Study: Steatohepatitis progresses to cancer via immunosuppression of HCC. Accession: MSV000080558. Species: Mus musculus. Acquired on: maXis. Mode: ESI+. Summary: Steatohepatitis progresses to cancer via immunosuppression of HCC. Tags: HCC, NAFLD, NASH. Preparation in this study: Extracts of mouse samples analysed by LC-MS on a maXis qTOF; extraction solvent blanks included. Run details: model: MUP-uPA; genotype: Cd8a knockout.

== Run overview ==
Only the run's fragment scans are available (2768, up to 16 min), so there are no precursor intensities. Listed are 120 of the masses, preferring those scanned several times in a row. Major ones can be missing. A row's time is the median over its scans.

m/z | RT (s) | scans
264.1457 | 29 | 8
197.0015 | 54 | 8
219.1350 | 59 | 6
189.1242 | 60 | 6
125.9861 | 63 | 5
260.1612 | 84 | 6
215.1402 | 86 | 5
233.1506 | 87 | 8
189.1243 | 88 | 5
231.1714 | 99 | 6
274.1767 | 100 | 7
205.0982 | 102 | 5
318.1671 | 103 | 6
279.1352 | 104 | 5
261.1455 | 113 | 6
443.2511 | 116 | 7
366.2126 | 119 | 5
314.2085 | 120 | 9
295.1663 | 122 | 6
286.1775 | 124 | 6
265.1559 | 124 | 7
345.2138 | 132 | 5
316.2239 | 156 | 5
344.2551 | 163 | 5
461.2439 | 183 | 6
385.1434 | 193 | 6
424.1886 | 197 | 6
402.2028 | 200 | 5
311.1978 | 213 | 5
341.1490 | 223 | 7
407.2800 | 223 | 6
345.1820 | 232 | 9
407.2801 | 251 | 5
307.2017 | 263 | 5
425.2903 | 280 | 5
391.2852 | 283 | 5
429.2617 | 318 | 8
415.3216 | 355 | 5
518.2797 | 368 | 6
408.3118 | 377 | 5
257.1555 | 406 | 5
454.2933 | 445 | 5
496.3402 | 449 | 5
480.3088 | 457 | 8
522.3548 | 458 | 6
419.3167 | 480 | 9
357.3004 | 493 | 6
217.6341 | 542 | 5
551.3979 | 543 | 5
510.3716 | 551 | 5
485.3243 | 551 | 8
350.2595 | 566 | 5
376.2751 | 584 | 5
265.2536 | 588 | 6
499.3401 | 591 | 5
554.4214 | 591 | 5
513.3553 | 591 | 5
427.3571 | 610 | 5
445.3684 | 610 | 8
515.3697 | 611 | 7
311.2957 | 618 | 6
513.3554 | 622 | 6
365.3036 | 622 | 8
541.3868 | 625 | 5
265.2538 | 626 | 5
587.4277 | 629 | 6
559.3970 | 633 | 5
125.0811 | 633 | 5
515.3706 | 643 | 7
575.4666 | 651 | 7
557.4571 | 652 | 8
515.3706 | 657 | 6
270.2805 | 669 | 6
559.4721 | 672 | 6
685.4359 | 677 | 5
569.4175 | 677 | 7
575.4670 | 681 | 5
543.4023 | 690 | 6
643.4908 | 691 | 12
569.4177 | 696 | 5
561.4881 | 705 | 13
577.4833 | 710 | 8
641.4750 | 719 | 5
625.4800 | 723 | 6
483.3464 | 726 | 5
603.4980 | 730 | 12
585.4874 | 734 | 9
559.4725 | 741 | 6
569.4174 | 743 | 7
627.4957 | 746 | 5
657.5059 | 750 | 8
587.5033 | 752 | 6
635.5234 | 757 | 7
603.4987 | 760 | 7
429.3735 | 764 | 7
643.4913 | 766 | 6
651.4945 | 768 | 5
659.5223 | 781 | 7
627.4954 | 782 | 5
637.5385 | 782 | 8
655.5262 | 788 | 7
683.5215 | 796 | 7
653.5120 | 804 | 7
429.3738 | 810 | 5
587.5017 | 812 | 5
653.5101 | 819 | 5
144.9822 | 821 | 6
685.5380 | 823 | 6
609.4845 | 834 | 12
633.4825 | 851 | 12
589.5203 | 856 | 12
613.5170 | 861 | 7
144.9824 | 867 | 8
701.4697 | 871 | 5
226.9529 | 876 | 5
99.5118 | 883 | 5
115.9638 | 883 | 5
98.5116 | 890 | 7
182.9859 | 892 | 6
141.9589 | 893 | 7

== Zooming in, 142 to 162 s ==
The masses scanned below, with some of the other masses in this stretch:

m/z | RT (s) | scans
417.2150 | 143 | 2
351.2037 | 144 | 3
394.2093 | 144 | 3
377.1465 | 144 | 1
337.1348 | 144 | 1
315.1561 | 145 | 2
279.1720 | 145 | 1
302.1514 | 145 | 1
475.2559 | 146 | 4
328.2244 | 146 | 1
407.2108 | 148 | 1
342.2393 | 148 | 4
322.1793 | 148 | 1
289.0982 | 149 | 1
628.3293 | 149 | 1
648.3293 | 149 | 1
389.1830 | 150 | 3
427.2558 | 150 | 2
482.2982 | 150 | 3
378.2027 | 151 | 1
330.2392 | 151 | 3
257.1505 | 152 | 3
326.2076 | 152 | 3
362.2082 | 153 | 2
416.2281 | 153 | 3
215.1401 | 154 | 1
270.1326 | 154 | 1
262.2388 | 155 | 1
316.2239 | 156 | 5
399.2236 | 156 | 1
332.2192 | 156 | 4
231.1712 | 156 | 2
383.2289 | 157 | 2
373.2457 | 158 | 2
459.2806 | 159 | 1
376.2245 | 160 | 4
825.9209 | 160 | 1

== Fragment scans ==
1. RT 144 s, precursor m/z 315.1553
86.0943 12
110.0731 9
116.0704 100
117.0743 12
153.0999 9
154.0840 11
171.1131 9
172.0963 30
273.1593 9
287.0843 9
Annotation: Ion formula probably C14H23N2O6+. Class: Carboxylic acids and derivatives.
Peaks: 116.0704: C5H10NO2+; 171.1131: C8H15N2O2+; 172.0963: C8H14NO3+

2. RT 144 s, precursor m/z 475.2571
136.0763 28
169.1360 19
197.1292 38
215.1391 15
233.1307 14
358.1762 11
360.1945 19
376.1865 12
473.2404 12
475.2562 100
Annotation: Likely formula C24H34N4O6 ([M+H]+, ion C24H35N4O6+). A better scan would help confirm this.
Peaks: 136.0763: C8H10NO+; 197.1292: C10H17N2O2+; 215.1391: C10H19N2O3+; 233.1307: C13H17N2O2+; 358.1762: C19H24N3O4+; 360.1945: C19H26N3O4+; 376.1865: C19H26N3O5+ (C5H9NO lost); 475.2562: precursor
Possible structures for C24H34N4O6 [M+H]+ (probability): CC(C)C(N)C(=O)N1CCCC1C(=O)NC(Cc1ccc(O)cc1)C(=O)N1CCCC1C(=O)O (in silico), p=0.07; CC(C)C(NC(=O)C1CCCN1C(=O)C(N)Cc1ccc(O)cc1)C(=O)N1CCCC1C(=O)O (in silico), p=0.03; CC(C)C(NC(=O)C1CCCN1)C(=O)NC(Cc1ccc(O)cc1)C(=O)N1CCCC1C(=O)O (in silico), p=0.03; something else, p=0.87

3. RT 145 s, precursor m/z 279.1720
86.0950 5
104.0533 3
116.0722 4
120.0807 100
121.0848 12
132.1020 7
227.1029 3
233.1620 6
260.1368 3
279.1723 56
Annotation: Likely formula C15H22N2O3 ([M+H]+, ion C15H23N2O3+). Class: Carboxylic acids and derivatives. A better scan would help confirm this.
Peaks: 120.0807: C8H10N+; 132.1020: C6H14NO2+; 279.1723: precursor

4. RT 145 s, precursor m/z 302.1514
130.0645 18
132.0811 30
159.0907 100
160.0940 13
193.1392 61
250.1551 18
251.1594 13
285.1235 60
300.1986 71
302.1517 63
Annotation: Tentatively trp-pro, NC(Cc1c[nH]c2ccccc12)C(=O)N1CCCC1C(=O)O or a related isomer (C16H19N3O3, [M+H]+). Class: Carboxylic acids and derivatives.
Peaks: 130.0645: C9H8N+; 132.0811: C9H10N+; 159.0907: C10H11N2+; 285.1235: C16H17N2O3+ (NH3 lost); 302.1517: precursor

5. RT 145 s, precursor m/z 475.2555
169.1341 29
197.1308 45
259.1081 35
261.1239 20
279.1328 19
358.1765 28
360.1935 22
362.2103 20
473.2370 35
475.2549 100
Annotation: Likely formula C24H34N4O6 ([M+H]+, ion C24H35N4O6+).
Peaks: 169.1341: C9H17N2O+; 259.1081: C14H15N2O3+; 261.1239: C14H17N2O3+; 358.1765: C19H24N3O4+; 360.1935: C19H26N3O4+; 362.2103: C19H28N3O4+; 475.2549: precursor
Possible structures for C24H34N4O6 [M+H]+ (probability): CC(C)C(N)C(=O)N1CCCC1C(=O)NC(Cc1ccc(O)cc1)C(=O)N1CCCC1C(=O)O (in silico), p=0.08; CC(C)C(NC(=O)C1CCCN1C(=O)C(N)Cc1ccc(O)cc1)C(=O)N1CCCC1C(=O)O (in silico), p=0.04; CC(C)C(NC(=O)C1CCCN1)C(=O)NC(Cc1ccc(O)cc1)C(=O)N1CCCC1C(=O)O (in silico), p=0.03; something else, p=0.85

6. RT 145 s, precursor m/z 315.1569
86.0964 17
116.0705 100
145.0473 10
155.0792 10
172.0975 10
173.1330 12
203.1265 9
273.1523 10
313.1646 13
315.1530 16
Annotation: Likely formula C14H22N2O6 ([M+H]+, ion C14H23N2O6+). A better scan would help confirm this.
Peaks: 86.0964: C5H12N+; 116.0705: C5H10NO2+; 172.0975: C8H14NO3+; 173.1330: C13H17+; 203.1265: C10H19O4+; 315.1530: precursor

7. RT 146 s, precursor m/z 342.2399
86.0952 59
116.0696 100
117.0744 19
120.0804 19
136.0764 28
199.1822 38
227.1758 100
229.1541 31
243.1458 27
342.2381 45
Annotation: Likely formula C17H31N3O4 ([M+H]+, ion C17H32N3O4+).
Peaks: 116.0696: C5H10NO2+; 120.0804: C8H10N+; 136.0764: C8H10NO+; 199.1822: C11H23N2O+; 227.1758: C12H23N2O2+; 229.1541: C11H21N2O3+; 342.2381: precursor
Possible structures for C17H31N3O4 [M+H]+ (probability): Ile-Leu-Pro, CCC(C)C(N)C(=O)NC(CC(C)C)C(=O)N1CCCC1C(=O)O, p=0.15; Leu-Ile-Pro, CCC(C)C(NC(=O)C(N)CC(C)C)C(=O)N1CCCC1C(=O)O, p=0.15; Leu-Leu-Pro, CC(C)CC(N)C(=O)NC(CC(C)C)C(=O)N1CCCC1C(=O)O, p=0.14; Ile-Ile-Pro, CCC(C)C(N)C(=O)NC(C(=O)N1CCCC1C(=O)O)C(C)CC, p=0.11; something else, p=0.45

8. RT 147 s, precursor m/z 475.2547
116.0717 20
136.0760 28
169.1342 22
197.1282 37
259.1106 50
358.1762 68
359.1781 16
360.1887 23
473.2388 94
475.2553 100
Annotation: Likely formula C24H34N4O6 ([M+H]+, ion C24H35N4O6+).
Peaks: 116.0717: C5H10NO2+; 136.0760: C8H10NO+; 169.1342: C9H17N2O+; 197.1282: C10H17N2O2+; 358.1762: C19H24N3O4+; 475.2553: precursor
Possible structures for C24H34N4O6 [M+H]+ (probability): CC(C)C(N)C(=O)N1CCCC1C(=O)NC(Cc1ccc(O)cc1)C(=O)N1CCCC1C(=O)O (in silico), p=0.08; CC(C)C(NC(=O)C1CCCN1C(=O)C(N)Cc1ccc(O)cc1)C(=O)N1CCCC1C(=O)O (in silico), p=0.04; CC(C)C(NC(=O)C1CCCN1)C(=O)NC(Cc1ccc(O)cc1)C(=O)N1CCCC1C(=O)O (in silico), p=0.03; something else, p=0.85

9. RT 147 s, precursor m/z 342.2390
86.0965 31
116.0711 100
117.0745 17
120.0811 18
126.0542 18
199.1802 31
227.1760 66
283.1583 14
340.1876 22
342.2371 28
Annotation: Likely formula C17H31N3O4 ([M+H]+, ion C17H32N3O4+).
Peaks: 86.0965: C5H12N+; 116.0711: C5H10NO2+; 120.0811: C8H10N+; 126.0542: C6H8NO2+; 199.1802: C11H23N2O+; 227.1760: C12H23N2O2+; 342.2371: precursor
Possible structures for C17H31N3O4 [M+H]+ (probability): Ile-Ile-Pro, CCC(C)C(N)C(=O)NC(C(=O)N1CCCC1C(=O)O)C(C)CC, p=0.20; Leu-Ile-Pro, CCC(C)C(NC(=O)C(N)CC(C)C)C(=O)N1CCCC1C(=O)O, p=0.15; Ile-Leu-Pro, CCC(C)C(N)C(=O)NC(CC(C)C)C(=O)N1CCCC1C(=O)O, p=0.12; Leu-Leu-Pro, CC(C)CC(N)C(=O)NC(CC(C)C)C(=O)N1CCCC1C(=O)O, p=0.11; something else, p=0.42

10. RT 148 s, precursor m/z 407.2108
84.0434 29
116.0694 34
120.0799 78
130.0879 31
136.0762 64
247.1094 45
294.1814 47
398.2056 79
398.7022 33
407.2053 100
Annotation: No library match. No confident formula. Fragments with one fitting formula: 130.0879 C6H12NO2+.

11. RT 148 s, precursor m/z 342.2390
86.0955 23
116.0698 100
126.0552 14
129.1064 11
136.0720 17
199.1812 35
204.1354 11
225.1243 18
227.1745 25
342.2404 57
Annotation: Ion formula probably C17H32N3O4+.
Peaks: 86.0955: C5H12N+; 116.0698: C5H10NO2+; 126.0552: C6H8NO2+; 136.0720: C3H10N3O3+; 199.1812: C11H23N2O+; 204.1354: C8H18N3O3+; 225.1243: C11H17N2O3+; 227.1745: C12H23N2O2+; 342.2404: precursor
Possible structures for C17H31N3O4 [M+H]+ (probability): Ile-Ile-Pro, CCC(C)C(N)C(=O)NC(C(=O)N1CCCC1C(=O)O)C(C)CC, p=0.18; Ile-Leu-Pro, CCC(C)C(N)C(=O)NC(CC(C)C)C(=O)N1CCCC1C(=O)O, p=0.14; Leu-Leu-Pro, CC(C)CC(N)C(=O)NC(CC(C)C)C(=O)N1CCCC1C(=O)O, p=0.12; Leu-Ile-Pro, CCC(C)C(NC(=O)C(N)CC(C)C)C(=O)N1CCCC1C(=O)O, p=0.12; something else, p=0.44

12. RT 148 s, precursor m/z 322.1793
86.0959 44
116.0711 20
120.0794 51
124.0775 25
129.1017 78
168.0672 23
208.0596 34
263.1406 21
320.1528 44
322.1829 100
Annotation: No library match. No confident formula. Fragments with one fitting formula: 116.0711 C5H10NO2+, 86.0959 C5H12N+.

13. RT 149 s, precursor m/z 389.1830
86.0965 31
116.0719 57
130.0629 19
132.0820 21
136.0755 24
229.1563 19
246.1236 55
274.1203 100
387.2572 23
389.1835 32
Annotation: Likely formula C19H24N4O5 ([M+H]+, ion C19H25N4O5+). Class: Carboxylic acids and derivatives. A better scan would help confirm this.
Peaks: 86.0965: C5H12N+; 116.0719: C5H10NO2+; 132.0820: C9H10N+; 136.0755: C8H10NO+; 229.1563: C11H21N2O3+; 246.1236: C13H16N3O2+; 274.1203: C14H16N3O3+; 389.1835: precursor
Possible structures for C19H24N4O5 [M+H]+ (probability): NC(CO)C(=O)NC(Cc1c[nH]c2ccccc12)C(=O)N1CCCC1C(=O)O, p=0.28; NC(Cc1c[nH]c2ccccc12)C(=O)NC(CO)C(=O)N1CCCC1C(=O)O, p=0.04; something else, p=0.68

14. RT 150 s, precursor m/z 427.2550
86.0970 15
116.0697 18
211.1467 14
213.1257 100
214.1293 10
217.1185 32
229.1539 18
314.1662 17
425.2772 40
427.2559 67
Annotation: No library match. No confident formula. Fragments with one fitting formula: 116.0697 C5H10NO2+, 86.0970 C5H12N+.

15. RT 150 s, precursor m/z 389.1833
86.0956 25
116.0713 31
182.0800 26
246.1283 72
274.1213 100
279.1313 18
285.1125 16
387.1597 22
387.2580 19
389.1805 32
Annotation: Likely formula C19H24N4O5 ([M+H]+, ion C19H25N4O5+). A better scan would help confirm this.
Peaks: 86.0956: C5H12N+; 116.0713: C5H10NO2+; 246.1283: C18H16N+; 389.1805: precursor
Possible structures for C19H24N4O5 [M+H]+ (probability): NC(CO)C(=O)NC(Cc1c[nH]c2ccccc12)C(=O)N1CCCC1C(=O)O, p=0.28; NC(Cc1c[nH]c2ccccc12)C(=O)NC(CO)C(=O)N1CCCC1C(=O)O, p=0.04; something else, p=0.68

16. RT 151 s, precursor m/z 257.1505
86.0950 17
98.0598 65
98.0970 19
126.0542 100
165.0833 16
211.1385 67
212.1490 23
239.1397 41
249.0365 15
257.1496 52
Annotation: Likely formula C12H20N2O4 ([M+H]+, ion C12H21N2O4+). A better scan would help confirm this.
Peaks: 98.0598: C5H8NO+; 98.0970: C6H12N+; 126.0542: C6H8NO2+; 239.1397: C12H19N2O3+ (H2O lost); 257.1496: precursor
Possible structures for C12H20N2O4 [M+H]+ (probability): 2-amino-3-(4-hexyl-3-oxo-1,2-oxazol-5-yl)propanoic acid, CCCCCCc1c(CC(N)C(=O)O)o[nH]c1=O, p=0.11; CC=C(NC(C)=O)C(=O)NC(CC(C)C)C(=O)O (in silico), p=0.03; something else, p=0.86

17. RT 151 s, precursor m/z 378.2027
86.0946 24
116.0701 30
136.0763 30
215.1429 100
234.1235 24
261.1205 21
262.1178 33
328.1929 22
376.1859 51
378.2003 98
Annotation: Ion formula probably C19H28N3O5+. Another ion of the same compound would help confirm this.
Peaks: 116.0701: C5H10NO2+; 136.0763: C8H10NO+; 215.1429: C15H19O+; 234.1235: C12H16N3O2+; 262.1178: C13H16N3O3+; 378.2003: precursor

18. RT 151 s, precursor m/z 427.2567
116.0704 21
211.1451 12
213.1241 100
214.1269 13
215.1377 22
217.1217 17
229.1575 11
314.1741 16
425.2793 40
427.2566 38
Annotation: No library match. No confident formula. Fragments with one fitting formula: 116.0704 C5H10NO2+.

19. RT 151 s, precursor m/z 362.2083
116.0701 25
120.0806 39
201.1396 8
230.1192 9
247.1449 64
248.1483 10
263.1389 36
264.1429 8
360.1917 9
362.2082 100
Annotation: Tentatively Val-Phe-Pro, CC(C)C(N)C(=O)NC(Cc1ccccc1)C(=O)N1CCCC1C(=O)O or a related isomer (C19H27N3O4, [M+H]+). Class: Carboxylic acids and derivatives.
Peaks: 116.0701: C5H10NO2+; 120.0806: C8H10N+; 201.1396: C13H17N2+; 230.1192: C14H16NO2+; 247.1449: C14H19N2O2+; 263.1389: C14H19N2O3+ (C5H9NO lost); 362.2082: precursor

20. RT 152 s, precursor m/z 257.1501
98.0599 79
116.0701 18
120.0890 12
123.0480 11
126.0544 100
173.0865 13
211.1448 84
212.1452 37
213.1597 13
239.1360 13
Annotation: Likely formula C12H20N2O4 ([M+H]+, ion C12H21N2O4+). Class: Carboxylic acids and derivatives.
Peaks: 98.0599: C5H8NO+; 116.0701: C5H10NO2+; 126.0544: C6H8NO2+; 211.1448: C11H19N2O2+ (CH2O2 lost); 213.1597: C11H21N2O2+ (CO2 lost)

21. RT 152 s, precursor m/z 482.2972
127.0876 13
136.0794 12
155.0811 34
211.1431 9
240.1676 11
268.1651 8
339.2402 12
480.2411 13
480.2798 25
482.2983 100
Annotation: Likely formula C23H39N5O6 ([M+H]+, ion C23H40N5O6+). Class: Polypeptides. A better scan would help confirm this.
Peaks: 127.0876: C6H11N2O+; 155.0811: C7H11N2O2+; 240.1676: C7H22N5O4+; 268.1651: C13H22N3O3+; 339.2402: C17H31N4O3+; 482.2983: precursor

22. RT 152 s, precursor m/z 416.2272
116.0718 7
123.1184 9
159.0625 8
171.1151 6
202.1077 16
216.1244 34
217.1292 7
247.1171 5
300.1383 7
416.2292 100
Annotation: Likely formula C20H33NO8 ([M+H]+, ion C20H34NO8+). A better scan would help confirm this.
Peaks: 116.0718: C5H10NO2+; 123.1184: C9H15+; 202.1077: C9H16NO4+; 216.1244: C10H18NO4+; 247.1171: C11H19O6+
Possible structures for C20H33NO8 [M+H]+ (probability): COC(=O)CCC(=O)OCCN1C(C)(C)CC(OC(=O)CCC(=O)O)CC1(C)C (in silico), p=0.13; something else, p=0.87

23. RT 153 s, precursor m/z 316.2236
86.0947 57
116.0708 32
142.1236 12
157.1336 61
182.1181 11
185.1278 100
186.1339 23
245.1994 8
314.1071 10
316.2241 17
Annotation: Likely formula C15H29N3O4 ([M+H]+, ion C15H30N3O4+). A better scan would help confirm this.
Peaks: 116.0708: C5H10NO2+; 142.1236: C8H16NO+; 157.1336: C8H17N2O+; 182.1181: C10H16NO2+; 185.1278: C9H17N2O2+; 316.2241: precursor
Possible structures for C15H29N3O4 [M+H]+ (probability): Leu-Ala-Leu, CC(C)CC(N)C(=O)NC(C)C(=O)NC(CC(C)C)C(=O)O, p=0.11; Ala-Ile-Ile, CCC(C)C(NC(=O)C(NC(=O)C(C)N)C(C)CC)C(=O)O, p=0.05; Ala-Leu-Leu, CC(C)CC(NC(=O)C(CC(C)C)NC(=O)C(C)N)C(=O)O, p=0.04; Ala-Ile-Leu, CCC(C)C(NC(=O)C(C)N)C(=O)NC(CC(C)C)C(=O)O, p=0.03; Ala-Leu-Ile, CCC(C)C(NC(=O)C(CC(C)C)NC(=O)C(C)N)C(=O)O, p=0.03; something else, p=0.74

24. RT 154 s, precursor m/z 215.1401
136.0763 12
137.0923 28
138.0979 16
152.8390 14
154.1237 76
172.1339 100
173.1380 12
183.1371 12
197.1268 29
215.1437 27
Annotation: Likely formula C10H18N2O3 ([M+H]+, ion C10H19N2O3+).
Peaks: 136.0763: C8H10NO+; 137.0923: C4H13N2O3+ (C6H6 lost); 154.1237: C9H16NO+ (CH3NO2 lost); 172.1339: C9H18NO2+ (HNCO lost)
Possible structures for C10H18N2O3 [M+H]+ (probability): Dethiobiotin, CC1NC(=O)NC1CCCCCC(=O)O, p=0.18; something else, p=0.82

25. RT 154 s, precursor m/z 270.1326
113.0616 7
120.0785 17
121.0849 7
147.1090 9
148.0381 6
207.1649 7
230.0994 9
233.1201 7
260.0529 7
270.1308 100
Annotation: Ion formula probably C11H21NNaO5+. Another ion of the same compound would help confirm this.

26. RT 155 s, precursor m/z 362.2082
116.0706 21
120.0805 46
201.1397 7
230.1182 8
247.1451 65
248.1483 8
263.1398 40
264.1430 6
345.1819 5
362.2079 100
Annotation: Tentatively Val-Phe-Pro, CC(C)C(N)C(=O)NC(Cc1ccccc1)C(=O)N1CCCC1C(=O)O or a related isomer (C19H27N3O4, [M+H]+). Class: Carboxylic acids and derivatives.
Peaks: 116.0706: C5H10NO2+; 120.0805: C8H10N+; 201.1397: C13H17N2+; 230.1182: C14H16NO2+; 247.1451: C14H19N2O2+; 263.1398: C14H19N2O3+ (C5H9NO lost); 345.1819: C19H25N2O4+ (NH3 lost); 362.2079: precursor

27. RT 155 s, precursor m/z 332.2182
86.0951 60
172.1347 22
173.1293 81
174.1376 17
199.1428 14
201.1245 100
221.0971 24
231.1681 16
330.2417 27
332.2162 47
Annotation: Ion formula probably C15H30N3O5+.
Peaks: 172.1347: C9H18NO2+; 173.1293: C8H17N2O2+; 201.1245: C9H17N2O3+; 332.2162: precursor
Possible structures for C15H29N3O5 [M+H]+ (probability): Ser-Ile-Ile, CCC(C)C(NC(=O)C(NC(=O)C(N)CO)C(C)CC)C(=O)O, p=0.14; Ser-Ile-Leu, CCC(C)C(NC(=O)C(N)CO)C(=O)NC(CC(C)C)C(=O)O, p=0.09; Ser-Leu-Ile, CCC(C)C(NC(=O)C(CC(C)C)NC(=O)C(N)CO)C(=O)O, p=0.09; Ser-Leu-Leu, CC(C)CC(NC(=O)C(CC(C)C)NC(=O)C(N)CO)C(=O)O, p=0.09; Thr-Val-Leu, CC(C)CC(NC(=O)C(NC(=O)C(N)C(C)O)C(C)C)C(=O)O, p=0.07; something else, p=0.52

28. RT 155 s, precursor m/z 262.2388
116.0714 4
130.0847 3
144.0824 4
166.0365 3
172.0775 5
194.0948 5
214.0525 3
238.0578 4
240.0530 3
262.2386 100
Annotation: Ion formula probably C14H32NO3+. A better scan would help confirm this.

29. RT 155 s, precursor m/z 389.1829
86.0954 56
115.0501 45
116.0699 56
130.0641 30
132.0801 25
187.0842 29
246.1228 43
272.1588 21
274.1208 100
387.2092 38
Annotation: Likely formula C19H24N4O5 ([M+H]+, ion C19H25N4O5+). A better scan would help confirm this.
Peaks: 86.0954: C5H12N+; 115.0501: C4H7N2O2+; 130.0641: C9H8N+; 132.0801: C9H10N+; 246.1228: C13H16N3O2+
Possible structures for C19H24N4O5 [M+H]+ (probability): NC(CO)C(=O)NC(Cc1c[nH]c2ccccc12)C(=O)N1CCCC1C(=O)O, p=0.25; NC(Cc1c[nH]c2ccccc12)C(=O)NC(CO)C(=O)N1CCCC1C(=O)O, p=0.03; something else, p=0.72

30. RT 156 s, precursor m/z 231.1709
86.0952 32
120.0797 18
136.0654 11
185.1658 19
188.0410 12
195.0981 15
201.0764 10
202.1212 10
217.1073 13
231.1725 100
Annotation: Likely formula C11H22N2O3 ([M+H]+, ion C11H23N2O3+).

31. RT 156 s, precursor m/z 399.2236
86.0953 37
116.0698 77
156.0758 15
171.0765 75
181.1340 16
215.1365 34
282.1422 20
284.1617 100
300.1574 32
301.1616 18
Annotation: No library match. No confident formula. Fragments with one fitting formula: 116.0698 C5H10NO2+, 86.0953 C5H12N+.

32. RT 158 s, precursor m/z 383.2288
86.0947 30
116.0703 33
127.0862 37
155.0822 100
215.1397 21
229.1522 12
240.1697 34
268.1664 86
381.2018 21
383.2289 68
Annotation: Likely formula C18H30N4O5 ([M+H]+, ion C18H31N4O5+).
Peaks: 116.0703: C5H10NO2+; 127.0862: C6H11N2O+; 155.0822: C7H11N2O2+; 215.1397: C10H19N2O3+; 240.1697: C12H22N3O2+; 268.1664: C13H22N3O3+; 383.2289: precursor

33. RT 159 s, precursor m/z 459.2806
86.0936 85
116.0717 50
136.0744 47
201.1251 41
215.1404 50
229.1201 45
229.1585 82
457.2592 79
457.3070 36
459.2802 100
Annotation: Ion formula probably C21H39N4O7+. A better scan would help confirm this.
Peaks: 116.0717: C5H10NO2+; 201.1251: C9H17N2O3+; 215.1404: C10H19N2O3+; 229.1201: C10H17N2O4+; 229.1585: C16H21O+; 459.2802: precursor

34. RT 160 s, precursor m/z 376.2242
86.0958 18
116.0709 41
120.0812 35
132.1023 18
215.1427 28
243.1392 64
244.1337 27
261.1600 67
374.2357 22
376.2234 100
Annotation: Ion formula probably C20H30N3O4+.
Peaks: 86.0958: C5H12N+; 116.0709: C5H10NO2+; 120.0812: C8H10N+; 132.1023: C6H14NO2+; 215.1427: C15H19O+; 243.1392: C16H19O2+; 244.1337: C15H18NO2+; 261.1600: C15H21N2O2+; 376.2234: precursor
Possible structures for C20H29N3O4 [M+H]+ (probability): Leu-Phe-Pro, CC(C)CC(N)C(=O)NC(Cc1ccccc1)C(=O)N1CCCC1C(=O)O, p=0.20; Ile-Phe-Pro, CCC(C)C(N)C(=O)NC(Cc1ccccc1)C(=O)N1CCCC1C(=O)O, p=0.17; Phe-Leu-Pro, CC(C)CC(NC(=O)C(N)Cc1ccccc1)C(=O)N1CCCC1C(=O)O, p=0.08; Phe-Ile-Pro, CCC(C)C(NC(=O)C(N)Cc1ccccc1)C(=O)N1CCCC1C(=O)O, p=0.06; something else, p=0.49

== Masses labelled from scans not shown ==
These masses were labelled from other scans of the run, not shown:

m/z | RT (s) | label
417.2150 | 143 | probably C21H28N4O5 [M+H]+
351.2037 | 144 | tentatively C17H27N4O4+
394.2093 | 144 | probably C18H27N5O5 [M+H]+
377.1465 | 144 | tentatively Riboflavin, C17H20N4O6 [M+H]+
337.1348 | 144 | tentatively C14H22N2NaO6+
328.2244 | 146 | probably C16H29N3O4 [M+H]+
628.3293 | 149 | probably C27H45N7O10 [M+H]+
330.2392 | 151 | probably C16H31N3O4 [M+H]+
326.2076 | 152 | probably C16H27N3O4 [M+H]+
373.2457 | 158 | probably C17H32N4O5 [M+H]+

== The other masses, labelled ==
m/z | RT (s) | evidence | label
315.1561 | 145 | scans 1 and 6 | probably C14H22N2O6 [M+H]+
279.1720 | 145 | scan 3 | probably C15H22N2O3 [M+H]+
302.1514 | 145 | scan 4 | tentatively trp-pro or an isomer, C16H19N3O3 [M+H]+
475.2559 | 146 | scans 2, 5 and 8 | probably C24H34N4O6 [M+H]+
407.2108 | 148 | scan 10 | unlabelled
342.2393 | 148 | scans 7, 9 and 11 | probably C17H31N3O4 [M+H]+
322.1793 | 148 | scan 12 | unlabelled
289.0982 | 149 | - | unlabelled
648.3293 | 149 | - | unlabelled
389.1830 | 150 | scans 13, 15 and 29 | probably C19H24N4O5 [M+H]+
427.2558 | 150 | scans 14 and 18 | unlabelled
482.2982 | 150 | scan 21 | probably C23H39N5O6 [M+H]+
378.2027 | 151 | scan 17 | tentatively C19H28N3O5+
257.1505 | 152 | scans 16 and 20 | probably C12H20N2O4 [M+H]+
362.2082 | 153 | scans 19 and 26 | tentatively Val-Phe-Pro or an isomer, C19H27N3O4 [M+H]+
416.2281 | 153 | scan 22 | probably C20H33NO8 [M+H]+
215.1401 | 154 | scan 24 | probably C10H18N2O3 [M+H]+
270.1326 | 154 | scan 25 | tentatively C11H21NNaO5+
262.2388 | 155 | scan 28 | tentatively C14H32NO3+
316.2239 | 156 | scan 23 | probably C15H29N3O4 [M+H]+
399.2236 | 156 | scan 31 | unlabelled
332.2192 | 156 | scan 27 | tentatively C15H30N3O5+
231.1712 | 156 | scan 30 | probably C11H22N2O3 [M+H]+
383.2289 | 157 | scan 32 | probably C18H30N4O5 [M+H]+
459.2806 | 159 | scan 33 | tentatively C21H39N4O7+
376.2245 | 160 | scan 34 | tentatively C20H30N3O4+
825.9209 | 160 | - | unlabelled